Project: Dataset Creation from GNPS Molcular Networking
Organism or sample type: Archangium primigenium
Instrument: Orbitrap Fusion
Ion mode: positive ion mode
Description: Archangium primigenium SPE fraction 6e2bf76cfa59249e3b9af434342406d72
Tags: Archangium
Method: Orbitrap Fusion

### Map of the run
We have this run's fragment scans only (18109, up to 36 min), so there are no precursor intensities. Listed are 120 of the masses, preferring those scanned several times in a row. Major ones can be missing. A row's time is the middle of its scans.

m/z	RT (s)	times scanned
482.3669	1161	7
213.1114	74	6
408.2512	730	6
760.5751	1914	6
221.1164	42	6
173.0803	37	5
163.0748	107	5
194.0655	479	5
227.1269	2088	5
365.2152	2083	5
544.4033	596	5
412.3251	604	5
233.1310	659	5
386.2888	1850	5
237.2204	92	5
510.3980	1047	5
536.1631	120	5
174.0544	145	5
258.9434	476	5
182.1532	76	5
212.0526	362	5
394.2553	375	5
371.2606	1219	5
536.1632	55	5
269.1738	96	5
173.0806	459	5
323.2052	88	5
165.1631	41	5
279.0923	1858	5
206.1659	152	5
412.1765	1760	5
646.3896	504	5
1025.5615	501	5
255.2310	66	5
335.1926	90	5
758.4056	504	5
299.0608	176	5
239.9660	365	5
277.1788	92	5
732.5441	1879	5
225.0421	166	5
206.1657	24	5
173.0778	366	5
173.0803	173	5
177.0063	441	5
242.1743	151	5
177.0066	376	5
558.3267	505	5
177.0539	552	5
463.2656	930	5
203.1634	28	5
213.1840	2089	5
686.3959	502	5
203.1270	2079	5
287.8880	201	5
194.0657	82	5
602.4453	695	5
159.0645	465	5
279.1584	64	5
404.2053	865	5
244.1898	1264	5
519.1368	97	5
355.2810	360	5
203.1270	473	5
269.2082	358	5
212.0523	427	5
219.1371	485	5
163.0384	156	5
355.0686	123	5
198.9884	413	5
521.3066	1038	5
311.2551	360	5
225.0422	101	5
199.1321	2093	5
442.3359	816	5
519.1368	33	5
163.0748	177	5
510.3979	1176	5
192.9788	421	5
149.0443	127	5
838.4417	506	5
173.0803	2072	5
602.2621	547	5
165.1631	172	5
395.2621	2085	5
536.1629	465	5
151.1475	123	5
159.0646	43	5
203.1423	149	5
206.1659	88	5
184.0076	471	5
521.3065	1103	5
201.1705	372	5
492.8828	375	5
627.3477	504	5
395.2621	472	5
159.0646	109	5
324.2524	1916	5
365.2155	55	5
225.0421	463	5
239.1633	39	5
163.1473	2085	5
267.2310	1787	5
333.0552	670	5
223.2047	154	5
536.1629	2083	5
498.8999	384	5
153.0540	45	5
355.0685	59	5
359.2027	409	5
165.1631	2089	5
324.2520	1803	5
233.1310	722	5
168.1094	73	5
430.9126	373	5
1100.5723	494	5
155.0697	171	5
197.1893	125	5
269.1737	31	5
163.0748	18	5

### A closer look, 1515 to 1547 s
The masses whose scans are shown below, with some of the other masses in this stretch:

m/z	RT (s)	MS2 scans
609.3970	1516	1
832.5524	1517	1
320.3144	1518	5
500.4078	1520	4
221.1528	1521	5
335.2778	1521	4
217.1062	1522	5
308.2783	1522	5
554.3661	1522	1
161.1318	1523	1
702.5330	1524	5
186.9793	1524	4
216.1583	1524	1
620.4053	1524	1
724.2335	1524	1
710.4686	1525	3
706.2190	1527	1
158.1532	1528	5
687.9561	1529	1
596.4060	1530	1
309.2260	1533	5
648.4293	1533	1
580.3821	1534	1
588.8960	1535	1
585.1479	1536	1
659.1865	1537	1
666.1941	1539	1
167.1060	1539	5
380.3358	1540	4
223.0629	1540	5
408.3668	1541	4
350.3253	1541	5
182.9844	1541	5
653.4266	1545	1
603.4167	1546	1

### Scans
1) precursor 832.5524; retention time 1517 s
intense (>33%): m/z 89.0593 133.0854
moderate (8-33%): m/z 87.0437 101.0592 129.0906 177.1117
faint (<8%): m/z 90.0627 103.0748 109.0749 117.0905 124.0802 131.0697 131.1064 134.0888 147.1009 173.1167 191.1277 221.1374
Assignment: Low-mass fragments fit 147.1009 C7H15O3+, 129.0906 C7H13O2+, 101.0592 C5H9O2+, 89.0593 C4H9O2+, 87.0437 C4H7O2+. Possible markers: 89.0593 (polyethylene glycol unit). No confident formula. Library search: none.

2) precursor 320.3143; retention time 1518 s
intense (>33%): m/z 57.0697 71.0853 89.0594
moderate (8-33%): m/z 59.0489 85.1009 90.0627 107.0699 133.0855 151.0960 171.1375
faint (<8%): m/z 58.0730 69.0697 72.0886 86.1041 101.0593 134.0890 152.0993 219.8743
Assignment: Ion formula probably C18H42NO3+. (p = 0.70).
Chance of each structure for C18H38O3 [M+NH4]+: 23% 2-(2-tetradecoxyethoxy)ethanol, CCCCCCCCCCCCCCOCCOCCO | 77% none of these

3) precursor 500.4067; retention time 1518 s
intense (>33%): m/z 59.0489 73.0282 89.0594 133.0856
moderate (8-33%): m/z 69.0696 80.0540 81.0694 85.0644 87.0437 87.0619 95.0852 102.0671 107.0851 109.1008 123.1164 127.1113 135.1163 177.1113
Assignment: Assigned product ions: 87.0437 C4H7O2+, 73.0282 C3H5O2+, 59.0489 C3H7O+. Likely formula C32H50O3 ([M+NH4]+, ion C32H54NO3+). (p = 0.87)

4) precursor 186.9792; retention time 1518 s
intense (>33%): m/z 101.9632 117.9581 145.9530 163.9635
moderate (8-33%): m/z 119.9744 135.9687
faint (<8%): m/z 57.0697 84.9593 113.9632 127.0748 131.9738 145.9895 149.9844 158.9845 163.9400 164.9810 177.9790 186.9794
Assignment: Likely inorganic or metal-containing ion. (p = 0.80)

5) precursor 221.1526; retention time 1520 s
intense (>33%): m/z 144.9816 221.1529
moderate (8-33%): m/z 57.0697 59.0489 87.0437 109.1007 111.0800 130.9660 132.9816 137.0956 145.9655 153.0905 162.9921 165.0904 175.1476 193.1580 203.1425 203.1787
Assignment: Losses from the precursor: CO to 193.1580, CH2O2 to 175.1476, C4H8 to 165.0904, C5H8 to 153.0905. Peaks explained: 193.1580 C13H21O+, 87.0437 C4H7O2+, 57.0697 C4H9+. Likely formula C14H20O2 ([M+H]+, ion C14H21O2+). (p = 0.90)

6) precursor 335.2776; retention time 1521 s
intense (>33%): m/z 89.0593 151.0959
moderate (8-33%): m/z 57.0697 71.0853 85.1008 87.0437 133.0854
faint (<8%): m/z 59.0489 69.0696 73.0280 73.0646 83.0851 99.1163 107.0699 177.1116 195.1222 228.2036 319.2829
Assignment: Fragment formulas: 151.0959 C6H15O4+, 71.0853 C5H11+. Tentatively 2-[2-[2-(2-decoxyethoxy)ethoxy]ethoxy]ethanol, CCCCCCCCCCOCCOCCOCCOCCO or a related isomer (C18H38O5, [M+H]+). (p = 0.68)

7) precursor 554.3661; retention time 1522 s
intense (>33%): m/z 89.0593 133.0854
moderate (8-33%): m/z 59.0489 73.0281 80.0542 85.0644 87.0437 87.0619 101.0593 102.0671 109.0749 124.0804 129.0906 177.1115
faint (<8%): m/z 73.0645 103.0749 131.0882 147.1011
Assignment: Assigned ions: 101.0593 C5H9O2+, 87.0437 C4H7O2+, 73.0281 C3H5O2+, 59.0489 C3H7O+. Ion formula probably C30H52NO8+. (p = 0.53)

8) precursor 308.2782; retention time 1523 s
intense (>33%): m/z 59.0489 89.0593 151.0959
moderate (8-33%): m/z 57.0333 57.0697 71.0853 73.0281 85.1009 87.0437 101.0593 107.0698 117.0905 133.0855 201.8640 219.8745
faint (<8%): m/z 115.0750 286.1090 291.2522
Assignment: Fragments: 151.0959 C6H15O4+, 85.1009 C6H13+, 59.0489 C3H7O+. Tentatively 2-[2-(2-decoxyethoxy)ethoxy]ethanol, CCCCCCCCCCOCCOCCOCCO or a related isomer (C16H34O4, [M+NH4]+). (p = 0.51). Likely class: Organooxygen compounds.
Chance of each structure for C16H34O4 [M+NH4]+: 14% 2-[2-(2-decoxyethoxy)ethoxy]ethanol, CCCCCCCCCCOCCOCCOCCO | 86% none of these

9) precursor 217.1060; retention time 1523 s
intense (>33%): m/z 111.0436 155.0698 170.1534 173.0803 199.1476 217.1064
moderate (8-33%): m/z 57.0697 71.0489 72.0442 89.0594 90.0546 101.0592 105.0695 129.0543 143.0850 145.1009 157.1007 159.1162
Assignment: Losses from the precursor: C6H10O4 to 71.0489. Assigned ions: 173.0803 C8H13O4+, 155.0698 C8H11O3+. Tentatively Lactone G (AA-DEG), O=C1CCCCC(=O)OCCOCCO1 or a related isomer (C10H16O5, [M+H]+). (p = 0.53).
Chance of each structure for C10H16O5 [M+H]+: 25% Lactone G (AA-DEG), O=C1CCCCC(=O)OCCOCCO1 | 75% none of these

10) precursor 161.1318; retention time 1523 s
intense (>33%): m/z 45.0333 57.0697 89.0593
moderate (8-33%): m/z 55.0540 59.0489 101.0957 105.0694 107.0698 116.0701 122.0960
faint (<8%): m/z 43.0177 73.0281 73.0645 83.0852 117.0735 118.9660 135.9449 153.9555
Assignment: Losses from the precursor: C4H8 to 105.0694. Composition C12H17+; not identified further. Another ion of the same compound would help confirm this. Some main peaks are unassigned, so the spectrum may be mixed.

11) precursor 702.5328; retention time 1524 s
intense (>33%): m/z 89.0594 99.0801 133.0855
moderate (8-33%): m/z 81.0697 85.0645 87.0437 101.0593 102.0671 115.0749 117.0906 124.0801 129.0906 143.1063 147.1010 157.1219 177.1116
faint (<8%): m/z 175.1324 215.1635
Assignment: Assigned ions: 177.1116 C8H17O4+, 157.1219 C9H17O2+, 117.0906 C6H13O2+, 99.0801 C6H11O+, 89.0594 C4H9O2+, 87.0437 C4H7O2+. Likely formula C35H72O12 ([M+NH4]+, ion C35H76NO12+). (p = 0.78)

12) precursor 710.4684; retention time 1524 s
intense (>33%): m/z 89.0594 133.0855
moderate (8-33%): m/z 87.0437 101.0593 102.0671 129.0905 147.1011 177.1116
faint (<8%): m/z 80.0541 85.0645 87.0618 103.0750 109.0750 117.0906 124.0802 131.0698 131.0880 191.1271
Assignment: Low-mass fragments fit 147.1011 C7H15O3+, 129.0905 C7H13O2+, 101.0593 C5H9O2+, 89.0594 C4H9O2+, 87.0437 C4H7O2+. Possible markers: 89.0594 (polyethylene glycol unit). No confident formula. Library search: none.

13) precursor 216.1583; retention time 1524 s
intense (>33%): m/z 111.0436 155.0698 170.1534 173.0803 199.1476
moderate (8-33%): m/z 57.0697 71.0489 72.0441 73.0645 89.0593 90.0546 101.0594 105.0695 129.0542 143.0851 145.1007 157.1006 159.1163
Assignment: Losses from the precursor: CH2O2 to 170.1534. Fragments: 170.1534 C10H20NO+, 129.0542 C6H9O3+, 111.0436 C6H7O2+, 90.0546 C3H8NO2+, 71.0489 C4H7O+, 57.0697 C4H9+. Likely formula C11H21NO3 ([M+H]+, ion C11H22NO3+). Some main peaks are unassigned, so the spectrum may be mixed.

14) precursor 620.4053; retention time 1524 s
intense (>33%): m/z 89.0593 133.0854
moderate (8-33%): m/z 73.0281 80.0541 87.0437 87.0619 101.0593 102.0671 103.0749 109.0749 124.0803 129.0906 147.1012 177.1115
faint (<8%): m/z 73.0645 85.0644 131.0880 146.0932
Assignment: Low-mass fragments fit 147.1012 C7H15O3+, 101.0593 C5H9O2+, 89.0593 C4H9O2+, 87.0437 C4H7O2+, 73.0281 C3H5O2+. Possible markers: 89.0593 (polyethylene glycol unit). No confident formula. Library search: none.

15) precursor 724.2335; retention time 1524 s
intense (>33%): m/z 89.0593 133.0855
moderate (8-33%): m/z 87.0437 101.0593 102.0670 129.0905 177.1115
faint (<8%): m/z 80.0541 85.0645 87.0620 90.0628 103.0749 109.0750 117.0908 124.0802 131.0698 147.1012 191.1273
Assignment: Low-mass fragments fit 129.0905 C7H13O2+, 103.0749 C5H11O2+, 101.0593 C5H9O2+, 89.0593 C4H9O2+, 87.0437 C4H7O2+. Possible markers: 89.0593 (polyethylene glycol unit). No confident formula. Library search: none.

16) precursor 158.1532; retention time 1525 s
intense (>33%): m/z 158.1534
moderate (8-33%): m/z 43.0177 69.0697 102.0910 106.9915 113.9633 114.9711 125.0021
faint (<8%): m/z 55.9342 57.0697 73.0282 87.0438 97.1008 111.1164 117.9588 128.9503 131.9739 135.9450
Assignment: Losses from the precursor: C4H8 to 102.0910. Fragments: 111.1164 C8H15+, 102.0910 C5H12NO+, 97.1008 C7H13+, 69.0697 C5H9+, 57.0697 C4H9+, 43.0177 C2H3O+. Likely formula C9H19NO ([M+H]+, ion C9H20NO+).

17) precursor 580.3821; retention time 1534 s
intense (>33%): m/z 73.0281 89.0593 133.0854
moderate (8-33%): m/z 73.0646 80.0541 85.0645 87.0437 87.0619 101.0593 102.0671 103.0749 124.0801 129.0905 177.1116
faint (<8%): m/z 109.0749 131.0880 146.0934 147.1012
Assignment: Candidate ion formulas, none certain: C32H54NO8+ 0.63. Assuming C32H54NO8+: fragments: 103.0749 C5H11O2+, 101.0593 C5H9O2+, 87.0437 C4H7O2+, 73.0281 C3H5O2+. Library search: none.

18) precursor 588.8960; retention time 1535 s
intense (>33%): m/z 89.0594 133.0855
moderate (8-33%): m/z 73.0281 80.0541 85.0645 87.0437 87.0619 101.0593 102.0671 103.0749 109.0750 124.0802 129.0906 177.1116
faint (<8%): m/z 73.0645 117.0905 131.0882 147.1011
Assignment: Low-mass fragments fit 103.0749 C5H11O2+, 101.0593 C5H9O2+, 89.0594 C4H9O2+, 87.0437 C4H7O2+, 73.0281 C3H5O2+. Possible markers: 89.0594 (polyethylene glycol unit). No confident formula. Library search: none.

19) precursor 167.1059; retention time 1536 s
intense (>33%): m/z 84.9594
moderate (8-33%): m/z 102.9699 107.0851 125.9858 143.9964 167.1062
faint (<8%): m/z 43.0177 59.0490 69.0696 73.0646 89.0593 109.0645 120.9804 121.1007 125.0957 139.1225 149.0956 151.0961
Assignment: Fragment formulas: 121.1007 C9H13+, 107.0851 C8H11+, 73.0646 C4H9O+, 43.0177 C2H3O+. Ion formula probably C10H15O2+. Some main peaks are unassigned, so the spectrum may be mixed.

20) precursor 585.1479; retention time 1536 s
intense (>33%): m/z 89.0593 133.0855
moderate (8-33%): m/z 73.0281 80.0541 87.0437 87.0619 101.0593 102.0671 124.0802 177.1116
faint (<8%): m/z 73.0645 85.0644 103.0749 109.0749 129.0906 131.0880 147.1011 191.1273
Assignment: Low-mass fragments fit 103.0749 C5H11O2+, 101.0593 C5H9O2+, 89.0593 C4H9O2+, 87.0437 C4H7O2+, 73.0281 C3H5O2+. Possible markers: 89.0593 (polyethylene glycol unit). Candidate ion formulas, none certain: C31H25N2O10+ 0.25. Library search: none.

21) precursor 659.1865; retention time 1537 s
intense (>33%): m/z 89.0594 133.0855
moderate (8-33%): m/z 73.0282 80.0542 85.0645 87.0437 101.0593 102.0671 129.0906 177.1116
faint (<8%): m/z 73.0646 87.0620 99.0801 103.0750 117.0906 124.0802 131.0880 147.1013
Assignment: Low-mass fragments fit 101.0593 C5H9O2+, 89.0594 C4H9O2+, 87.0437 C4H7O2+, 85.0645 C5H9O+, 73.0282 C3H5O2+. Possible markers: 89.0594 (polyethylene glycol unit). Candidate ion formulas, none certain: C37H32NaO10+ 0.19. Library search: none.

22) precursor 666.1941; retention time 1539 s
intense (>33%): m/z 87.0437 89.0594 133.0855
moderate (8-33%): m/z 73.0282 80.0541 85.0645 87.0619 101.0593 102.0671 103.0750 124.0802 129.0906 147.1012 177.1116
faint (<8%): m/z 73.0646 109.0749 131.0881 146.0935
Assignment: Low-mass fragments fit 129.0906 C7H13O2+, 101.0593 C5H9O2+, 89.0594 C4H9O2+, 87.0437 C4H7O2+, 73.0282 C3H5O2+. Possible markers: 89.0594 (polyethylene glycol unit). Candidate ion formulas, none certain: C37H32NO11+ 0.42. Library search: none.

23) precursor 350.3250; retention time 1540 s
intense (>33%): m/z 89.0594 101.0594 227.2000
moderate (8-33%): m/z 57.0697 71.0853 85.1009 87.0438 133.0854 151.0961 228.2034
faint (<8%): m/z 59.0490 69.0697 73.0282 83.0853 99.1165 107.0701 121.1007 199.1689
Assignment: Likely formula C19H40O4 ([M+NH4]+, ion C19H44NO4+). (p = 0.88). Likely class: Organooxygen compounds.
Chance of each structure for C19H40O4 [M+NH4]+: 45% 2-[2-(2-tridecoxyethoxy)ethoxy]ethanol, CCCCCCCCCCCCCOCCOCCOCCO | 5% 2-[2-[2-(11-methyldodecoxy)ethoxy]ethoxy]ethanol, CC(C)CCCCCCCCCCOCCOCCOCCO | 50% none of these

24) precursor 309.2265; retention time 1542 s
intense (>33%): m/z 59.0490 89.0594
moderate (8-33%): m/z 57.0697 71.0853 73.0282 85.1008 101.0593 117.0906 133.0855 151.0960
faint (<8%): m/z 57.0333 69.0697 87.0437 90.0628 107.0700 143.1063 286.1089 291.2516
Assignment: Peaks explained: 151.0960 C6H15O4+, 89.0594 C4H9O2+, 59.0490 C3H7O+. Likely formula C15H32O6 ([M+H]+, ion C15H33O6+). (p = 0.99) Likely class: Organooxygen compounds.

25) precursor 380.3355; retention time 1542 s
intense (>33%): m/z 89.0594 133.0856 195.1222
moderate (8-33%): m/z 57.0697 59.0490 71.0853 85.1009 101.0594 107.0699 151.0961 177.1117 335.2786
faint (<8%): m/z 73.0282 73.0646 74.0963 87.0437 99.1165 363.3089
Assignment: Losses from the precursor: C2H7N to 335.2786. Likely 3,6,9,12-Tetraoxatetracosan-1-ol, CCCCCCCCCCCCOCCOCCOCCOCCO or a close isomer (C20H42O5, [M+NH4]+). (p = 0.78) Likely class: Organooxygen compounds.

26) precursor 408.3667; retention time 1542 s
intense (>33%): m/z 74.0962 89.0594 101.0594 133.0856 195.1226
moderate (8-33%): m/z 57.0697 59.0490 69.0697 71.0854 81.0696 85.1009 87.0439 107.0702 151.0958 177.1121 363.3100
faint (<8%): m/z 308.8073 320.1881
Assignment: Peaks explained: 195.1226 C8H19O5+, 101.0594 C5H9O2+, 57.0697 C4H9+. Composition C22H50NO5+; not identified further. (p = 0.92)

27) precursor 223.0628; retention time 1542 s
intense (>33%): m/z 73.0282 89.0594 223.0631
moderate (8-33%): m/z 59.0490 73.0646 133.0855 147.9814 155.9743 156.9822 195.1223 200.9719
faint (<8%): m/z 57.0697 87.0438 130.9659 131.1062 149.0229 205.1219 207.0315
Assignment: Low-mass fragments fit 131.1062 C7H15O2+, 89.0594 C4H9O2+, 73.0646 C4H9O+, 73.0282 C3H5O2+, 59.0490 C3H7O+. Possible markers: 89.0594 (polyethylene glycol unit). No confident formula. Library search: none.

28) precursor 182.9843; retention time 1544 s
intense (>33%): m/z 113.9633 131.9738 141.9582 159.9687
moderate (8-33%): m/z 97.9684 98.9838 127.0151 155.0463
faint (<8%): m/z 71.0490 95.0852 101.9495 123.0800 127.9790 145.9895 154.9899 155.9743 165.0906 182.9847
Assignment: Reads as iron adduct ion (FeC5H7N2O2+). (p = 0.93)

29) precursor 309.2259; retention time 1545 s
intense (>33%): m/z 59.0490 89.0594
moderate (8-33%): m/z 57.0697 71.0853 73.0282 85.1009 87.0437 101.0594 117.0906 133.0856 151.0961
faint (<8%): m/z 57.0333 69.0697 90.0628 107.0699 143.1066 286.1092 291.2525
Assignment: Fragment formulas: 151.0961 C6H15O4+, 89.0594 C4H9O2+, 59.0490 C3H7O+. Likely formula C15H32O6 ([M+H]+, ion C15H33O6+). (p = 0.99) Likely class: Organooxygen compounds.

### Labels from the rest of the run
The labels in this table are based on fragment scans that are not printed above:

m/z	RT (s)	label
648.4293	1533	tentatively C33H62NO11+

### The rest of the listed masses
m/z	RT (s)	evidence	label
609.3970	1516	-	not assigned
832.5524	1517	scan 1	not assigned
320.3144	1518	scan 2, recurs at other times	tentatively C18H42NO3+ (perhaps background, or a peak's tail)
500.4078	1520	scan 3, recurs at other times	probably C32H50O3 [M+NH4]+ (perhaps background, or a peak's tail)
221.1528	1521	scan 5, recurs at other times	probably C14H20O2 [M+H]+ (perhaps background, or a peak's tail)
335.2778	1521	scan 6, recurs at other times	tentatively 2-[2-[2-(2-decoxyethoxy)ethoxy]ethoxy]ethanol or an isomer, C18H38O5 [M+H]+, usually a lab contaminant (perhaps background, or a peak's tail)
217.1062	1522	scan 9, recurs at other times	tentatively Lactone G (AA-DEG) or an isomer, C10H16O5 [M+H]+, usually a lab contaminant (perhaps background, or a peak's tail)
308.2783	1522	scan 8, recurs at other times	tentatively 2-[2-(2-decoxyethoxy)ethoxy]ethanol or an isomer, C16H34O4 [M+NH4]+, usually a lab contaminant (perhaps background, or a peak's tail)
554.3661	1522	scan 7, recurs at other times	tentatively C30H52NO8+ (perhaps background, or a peak's tail)
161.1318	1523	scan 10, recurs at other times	probably C12H17+ (the spectrum may be mixed) (perhaps background, or a peak's tail)
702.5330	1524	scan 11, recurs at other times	probably C35H72O12 [M+NH4]+ (perhaps background, or a peak's tail)
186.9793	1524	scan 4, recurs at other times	probably an inorganic or metal-containing ion (perhaps background, or a peak's tail)
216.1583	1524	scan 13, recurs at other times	probably C11H21NO3 [M+H]+ (the spectrum may be mixed) (perhaps background, or a peak's tail)
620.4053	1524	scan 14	not assigned
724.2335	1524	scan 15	not assigned
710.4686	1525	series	likely a PEG-type polymer or detergent, one of a series 44.026 Da apart in neutral mass
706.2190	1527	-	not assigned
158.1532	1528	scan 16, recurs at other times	probably C9H19NO [M+H]+ (perhaps background, or a peak's tail)
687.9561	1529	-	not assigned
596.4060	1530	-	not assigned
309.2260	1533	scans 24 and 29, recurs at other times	probably C15H32O6 [M+H]+ (perhaps background, or a peak's tail)
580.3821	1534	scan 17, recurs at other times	not assigned (perhaps background, or a peak's tail)
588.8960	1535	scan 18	not assigned
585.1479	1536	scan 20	not assigned
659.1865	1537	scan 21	not assigned
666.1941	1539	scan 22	not assigned
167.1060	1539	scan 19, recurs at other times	tentatively C10H15O2+ (the spectrum may be mixed) (perhaps background, or a peak's tail)
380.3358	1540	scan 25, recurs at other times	likely 3,6,9,12-Tetraoxatetracosan-1-ol or an isomer, C20H42O5 [M+NH4]+, usually a lab contaminant (perhaps background, or a peak's tail)
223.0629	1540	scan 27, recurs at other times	not assigned (perhaps background, or a peak's tail)
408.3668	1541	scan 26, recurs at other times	C22H50NO5+ (perhaps background, or a peak's tail)
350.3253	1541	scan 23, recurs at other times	probably C19H40O4 [M+NH4]+ (perhaps background, or a peak's tail)
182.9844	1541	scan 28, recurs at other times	probably an iron adduct ion (perhaps background, or a peak's tail)
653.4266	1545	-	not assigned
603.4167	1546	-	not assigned